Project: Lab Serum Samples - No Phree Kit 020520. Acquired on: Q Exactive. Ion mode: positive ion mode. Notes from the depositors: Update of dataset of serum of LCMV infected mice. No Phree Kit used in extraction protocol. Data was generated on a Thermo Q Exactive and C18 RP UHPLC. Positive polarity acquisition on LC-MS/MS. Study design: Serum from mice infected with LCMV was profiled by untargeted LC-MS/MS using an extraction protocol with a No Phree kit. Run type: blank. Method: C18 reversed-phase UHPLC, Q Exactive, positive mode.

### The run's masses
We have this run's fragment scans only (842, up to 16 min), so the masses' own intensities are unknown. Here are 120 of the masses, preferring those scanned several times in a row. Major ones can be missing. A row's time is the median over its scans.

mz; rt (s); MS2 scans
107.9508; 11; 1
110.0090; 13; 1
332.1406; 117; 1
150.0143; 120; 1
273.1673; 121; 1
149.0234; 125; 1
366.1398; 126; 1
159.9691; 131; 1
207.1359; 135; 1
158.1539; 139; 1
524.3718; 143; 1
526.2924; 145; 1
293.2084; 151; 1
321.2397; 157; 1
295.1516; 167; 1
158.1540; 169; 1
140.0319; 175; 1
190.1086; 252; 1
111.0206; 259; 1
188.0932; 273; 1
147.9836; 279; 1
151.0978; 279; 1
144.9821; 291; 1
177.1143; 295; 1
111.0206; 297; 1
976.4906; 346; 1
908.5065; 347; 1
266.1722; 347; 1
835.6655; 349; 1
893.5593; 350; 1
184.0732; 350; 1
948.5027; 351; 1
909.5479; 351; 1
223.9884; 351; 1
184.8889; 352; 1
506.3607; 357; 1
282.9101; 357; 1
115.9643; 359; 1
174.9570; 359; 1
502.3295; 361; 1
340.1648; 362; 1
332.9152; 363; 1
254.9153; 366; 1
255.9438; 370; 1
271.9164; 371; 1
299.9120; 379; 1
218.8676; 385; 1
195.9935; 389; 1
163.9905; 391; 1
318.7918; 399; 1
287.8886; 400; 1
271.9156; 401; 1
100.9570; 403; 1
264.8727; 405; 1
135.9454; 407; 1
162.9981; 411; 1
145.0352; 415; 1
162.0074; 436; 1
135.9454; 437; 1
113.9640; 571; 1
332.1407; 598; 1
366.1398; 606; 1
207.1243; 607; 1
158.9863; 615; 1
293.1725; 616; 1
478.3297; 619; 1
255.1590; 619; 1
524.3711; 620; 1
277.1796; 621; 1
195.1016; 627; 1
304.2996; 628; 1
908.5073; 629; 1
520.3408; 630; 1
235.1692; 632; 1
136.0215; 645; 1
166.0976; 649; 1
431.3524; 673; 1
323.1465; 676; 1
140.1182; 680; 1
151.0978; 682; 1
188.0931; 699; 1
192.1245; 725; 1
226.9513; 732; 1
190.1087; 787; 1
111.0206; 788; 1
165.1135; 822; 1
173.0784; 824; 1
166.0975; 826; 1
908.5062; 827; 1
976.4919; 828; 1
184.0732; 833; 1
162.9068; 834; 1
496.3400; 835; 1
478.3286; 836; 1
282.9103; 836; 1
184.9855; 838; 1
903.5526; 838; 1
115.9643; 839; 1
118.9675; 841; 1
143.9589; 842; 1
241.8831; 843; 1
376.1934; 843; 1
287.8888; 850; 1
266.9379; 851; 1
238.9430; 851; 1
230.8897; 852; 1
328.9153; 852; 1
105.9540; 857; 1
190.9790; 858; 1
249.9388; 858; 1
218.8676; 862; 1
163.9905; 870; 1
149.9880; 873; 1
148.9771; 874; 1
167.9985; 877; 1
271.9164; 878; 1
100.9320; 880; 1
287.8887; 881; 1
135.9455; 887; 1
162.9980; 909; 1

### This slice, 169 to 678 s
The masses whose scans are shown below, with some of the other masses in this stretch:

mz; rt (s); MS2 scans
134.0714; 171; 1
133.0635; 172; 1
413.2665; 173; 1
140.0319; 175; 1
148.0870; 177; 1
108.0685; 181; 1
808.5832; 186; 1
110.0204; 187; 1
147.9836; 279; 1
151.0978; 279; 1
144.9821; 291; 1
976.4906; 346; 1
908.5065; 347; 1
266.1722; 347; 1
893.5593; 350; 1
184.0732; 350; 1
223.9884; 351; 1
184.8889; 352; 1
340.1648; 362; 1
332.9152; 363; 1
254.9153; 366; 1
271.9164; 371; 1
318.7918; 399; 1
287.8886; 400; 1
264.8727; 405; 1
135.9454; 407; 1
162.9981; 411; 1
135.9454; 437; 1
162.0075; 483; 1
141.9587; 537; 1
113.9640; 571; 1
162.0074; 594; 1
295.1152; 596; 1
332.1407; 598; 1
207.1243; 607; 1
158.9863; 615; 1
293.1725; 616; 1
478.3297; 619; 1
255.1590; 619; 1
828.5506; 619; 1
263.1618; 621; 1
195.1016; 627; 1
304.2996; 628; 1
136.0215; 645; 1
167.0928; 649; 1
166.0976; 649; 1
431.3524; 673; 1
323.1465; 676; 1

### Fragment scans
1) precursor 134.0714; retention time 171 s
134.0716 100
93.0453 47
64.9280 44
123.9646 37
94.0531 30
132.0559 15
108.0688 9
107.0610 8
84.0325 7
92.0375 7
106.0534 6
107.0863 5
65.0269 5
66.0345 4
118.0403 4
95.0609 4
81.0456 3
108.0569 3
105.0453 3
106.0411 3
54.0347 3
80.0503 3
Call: The ion is C7H8N3+.

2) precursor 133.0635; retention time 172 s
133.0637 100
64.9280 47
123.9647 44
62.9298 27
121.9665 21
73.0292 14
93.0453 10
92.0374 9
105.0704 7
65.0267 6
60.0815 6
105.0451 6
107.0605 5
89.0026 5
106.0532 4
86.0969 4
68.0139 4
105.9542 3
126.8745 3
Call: Small ions: 105.0704 C8H9+, 105.0451 C6H5N2+, 93.0453 C5H5N2+, 73.0292 C3H5O2+.

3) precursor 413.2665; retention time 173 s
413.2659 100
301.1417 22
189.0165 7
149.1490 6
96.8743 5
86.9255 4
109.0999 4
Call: Tentatively Dioctyl Phthalate, CCCCCCCCOC(=O)c1ccccc1C(=O)OCCCCCCCC or a related isomer (C24H38O4, [M+Na]+).
Peak formulas, by exact mass:
  189.0165 = C8H6NaO4+
  301.1417 = C16H22NaO4+
  413.2659 = C24H38NaO4+ precursor
Candidates for C24H38O4 [M+Na]+, with the chance of each:
  Dioctyl Phthalate, CCCCCCCCOC(=O)c1ccccc1C(=O)OCCCCCCCC: 49%
  Diisooctyl phthalate, CC(C)CCCCCOC(=O)c1ccccc1C(=O)OCCCCCC(C)C: 10%
  CCCCCCC(C)OC(=O)c1ccccc1C(=O)OC(C)CCCCCC: 5%
  other: 36%

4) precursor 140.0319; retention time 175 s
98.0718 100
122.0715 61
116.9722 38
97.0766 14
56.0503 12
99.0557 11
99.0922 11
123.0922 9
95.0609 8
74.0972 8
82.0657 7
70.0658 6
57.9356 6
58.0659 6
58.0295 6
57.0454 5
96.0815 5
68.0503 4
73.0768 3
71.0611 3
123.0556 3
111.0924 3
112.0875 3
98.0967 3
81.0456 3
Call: Small ions: 58.0295 C2H4NO+, 56.0503 C3H6N+.

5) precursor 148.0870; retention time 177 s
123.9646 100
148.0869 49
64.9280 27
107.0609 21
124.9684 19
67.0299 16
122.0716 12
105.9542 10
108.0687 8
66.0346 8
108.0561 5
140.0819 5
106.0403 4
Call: Tentative composition C8H10N3+. Much of the strong signal is not assigned to this ion.

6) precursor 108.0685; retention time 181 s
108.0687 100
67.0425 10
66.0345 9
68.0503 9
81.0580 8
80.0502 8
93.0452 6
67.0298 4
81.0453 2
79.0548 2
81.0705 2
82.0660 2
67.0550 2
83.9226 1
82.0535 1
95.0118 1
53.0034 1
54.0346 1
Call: Neutral losses: HCN to 81.0580. Small ions: 93.0452 C5H5N2+, 81.0453 C4H5N2+, 80.0502 C5H6N+, 79.0548 C6H7+, 68.0503 C4H6N+, 67.0550 C5H7+, 67.0298 C3H3N2+, 66.0345 C4H4N+, 54.0346 C3H4N+.

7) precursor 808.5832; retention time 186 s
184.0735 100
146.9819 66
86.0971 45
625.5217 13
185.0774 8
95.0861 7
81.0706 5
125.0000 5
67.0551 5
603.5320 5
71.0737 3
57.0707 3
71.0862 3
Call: Tentative composition C44H84NNaO8P+.
Peak formulas, by exact mass:
  67.0551 = C5H7+
  81.0706 = C6H9+
  86.0971 = C5H12N+
  95.0861 = C7H11+
  146.9819 = C2H5NaO4P+
  603.5320 = C37H72NaO4+

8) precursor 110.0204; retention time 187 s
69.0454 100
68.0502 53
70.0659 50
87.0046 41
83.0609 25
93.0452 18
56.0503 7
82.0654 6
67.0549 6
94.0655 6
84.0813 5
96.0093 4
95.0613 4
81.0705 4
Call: No annotation.

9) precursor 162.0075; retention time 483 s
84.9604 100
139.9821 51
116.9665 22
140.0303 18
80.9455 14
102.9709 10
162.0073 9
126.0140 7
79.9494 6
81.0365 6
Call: Reads as inorganic or metal-containing ion.

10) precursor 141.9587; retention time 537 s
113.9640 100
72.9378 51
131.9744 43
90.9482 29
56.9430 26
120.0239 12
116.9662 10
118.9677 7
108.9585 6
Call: Reads as inorganic or metal-containing ion.

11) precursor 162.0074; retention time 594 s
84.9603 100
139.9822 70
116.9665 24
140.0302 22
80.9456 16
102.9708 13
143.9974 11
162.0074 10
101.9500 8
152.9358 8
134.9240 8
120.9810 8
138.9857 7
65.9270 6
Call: Reads as inorganic or metal-containing ion.

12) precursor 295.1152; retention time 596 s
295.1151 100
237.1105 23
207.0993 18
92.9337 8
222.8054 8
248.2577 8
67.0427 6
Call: Tentative composition C13H20NaO6+.
Peak formulas, by exact mass:
  207.0993 = C10H16NaO3+
  237.1105 = C11H18NaO4+
  295.1151 = C13H20NaO6+ precursor

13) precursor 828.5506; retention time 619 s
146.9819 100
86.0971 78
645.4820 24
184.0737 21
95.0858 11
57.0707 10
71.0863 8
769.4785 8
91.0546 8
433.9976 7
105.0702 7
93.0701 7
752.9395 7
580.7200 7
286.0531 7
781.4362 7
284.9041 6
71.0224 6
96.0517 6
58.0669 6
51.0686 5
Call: Probably PC 38:6, C46H80NO8P, as [M+Na]+.
Peak formulas, by exact mass:
  57.0707 = C4H9+
  71.0863 = C5H11+
  86.0971 = C5H12N+
  91.0546 = C7H7+
  93.0701 = C7H9+
  95.0858 = C7H11+
  105.0702 = C8H9+
  146.9819 = C2H5NaO4P+
  769.4785 = C43H71NaO8P+

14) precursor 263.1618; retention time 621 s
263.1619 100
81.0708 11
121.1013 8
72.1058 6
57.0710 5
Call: Tentative composition C14H24NaO3+.
Peak formulas, by exact mass:
  57.0710 = C4H9+
  81.0708 = C6H9+
  121.1013 = C9H13+
  263.1619 = C14H24NaO3+ precursor
Candidates for C14H24O3 [M+Na]+, with the chance of each:
  (4-tert-butyl-2-hydroxycyclohexyl) 2-methylprop-2-enoate, C=C(C)C(=O)OC1CCC(C(C)(C)C)CC1O: 21%
  ethyl 6-tert-butyl-1-oxaspiro[2.5]octane-2-carboxylate, CCOC(=O)C1OC12CCC(C(C)(C)C)CC2: 4%
  other: 75%

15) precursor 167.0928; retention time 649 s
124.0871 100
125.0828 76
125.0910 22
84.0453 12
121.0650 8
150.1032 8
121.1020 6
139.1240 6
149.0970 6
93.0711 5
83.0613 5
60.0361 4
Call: Likely formula C7H10N4O ([M+H]+, ion C7H11N4O+).
Peak formulas, by exact mass:
  83.0613 = C4H7N2+
  84.0453 = C4H6NO+
  124.0871 = C6H10N3+
  125.0828 = C5H9N4+
Candidates for C7H10N4O [M+H]+, with the chance of each:
  N-(2-amino-6-methylpyrimidin-4-yl)acetamide, CC(=O)Nc1cc(C)nc(N)n1: 29%
  CC(=O)Nc1nc(C)nc(C)n1 (in silico): 5%
  other: 66%

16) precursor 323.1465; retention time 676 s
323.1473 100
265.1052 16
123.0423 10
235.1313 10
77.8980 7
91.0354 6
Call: Tentative composition C15H24NaO6+.
Peak formulas, by exact mass:
  123.0423 = C5H8NaO2+
  235.1313 = C12H20NaO3+
  265.1052 = C12H18NaO5+
  323.1473 = C15H24NaO6+ precursor

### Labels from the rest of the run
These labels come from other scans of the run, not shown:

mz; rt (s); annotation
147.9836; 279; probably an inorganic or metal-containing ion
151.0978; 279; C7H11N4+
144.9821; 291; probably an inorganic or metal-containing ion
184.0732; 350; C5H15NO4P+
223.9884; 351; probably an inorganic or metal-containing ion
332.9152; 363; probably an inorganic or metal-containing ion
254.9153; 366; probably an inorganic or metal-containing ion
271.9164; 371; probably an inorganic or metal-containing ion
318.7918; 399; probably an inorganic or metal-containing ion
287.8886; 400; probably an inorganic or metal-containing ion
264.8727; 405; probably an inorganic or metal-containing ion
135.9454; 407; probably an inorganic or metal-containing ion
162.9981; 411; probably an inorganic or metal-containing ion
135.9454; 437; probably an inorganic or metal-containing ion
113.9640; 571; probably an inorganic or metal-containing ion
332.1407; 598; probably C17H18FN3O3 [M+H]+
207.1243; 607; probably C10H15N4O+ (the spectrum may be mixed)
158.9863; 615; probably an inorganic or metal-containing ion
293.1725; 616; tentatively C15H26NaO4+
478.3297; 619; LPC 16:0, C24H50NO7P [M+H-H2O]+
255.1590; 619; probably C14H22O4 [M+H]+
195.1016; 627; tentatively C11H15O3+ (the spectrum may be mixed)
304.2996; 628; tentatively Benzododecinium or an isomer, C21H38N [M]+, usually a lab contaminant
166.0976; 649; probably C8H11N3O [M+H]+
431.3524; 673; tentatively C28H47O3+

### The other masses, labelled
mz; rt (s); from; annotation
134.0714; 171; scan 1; probably C7H8N3+
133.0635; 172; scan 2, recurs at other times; not assigned (perhaps background, or a peak's tail)
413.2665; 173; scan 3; tentatively Dioctyl Phthalate or an isomer, C24H38O4 [M+Na]+, usually a lab contaminant
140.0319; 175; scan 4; not assigned
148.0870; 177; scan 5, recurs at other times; tentatively C8H10N3+ (the spectrum may be mixed) (perhaps background, or a peak's tail)
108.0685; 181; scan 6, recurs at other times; not assigned (perhaps background, or a peak's tail)
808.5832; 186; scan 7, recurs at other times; tentatively C44H84NNaO8P+ (perhaps background, or a peak's tail)
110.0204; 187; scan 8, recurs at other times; not assigned (perhaps background, or a peak's tail)
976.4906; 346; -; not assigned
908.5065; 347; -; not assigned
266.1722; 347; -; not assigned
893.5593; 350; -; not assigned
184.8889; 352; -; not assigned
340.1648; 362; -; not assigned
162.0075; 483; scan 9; probably an inorganic or metal-containing ion
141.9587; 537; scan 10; probably an inorganic or metal-containing ion
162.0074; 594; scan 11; probably an inorganic or metal-containing ion
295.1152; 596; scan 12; tentatively C13H20NaO6+
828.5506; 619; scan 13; likely PC 38:6, C46H80NO8P [M+Na]+
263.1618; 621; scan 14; tentatively C14H24NaO3+
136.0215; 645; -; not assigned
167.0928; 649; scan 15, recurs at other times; probably C7H10N4O [M+H]+ (perhaps background, or a peak's tail)
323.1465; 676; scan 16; tentatively C15H24NaO6+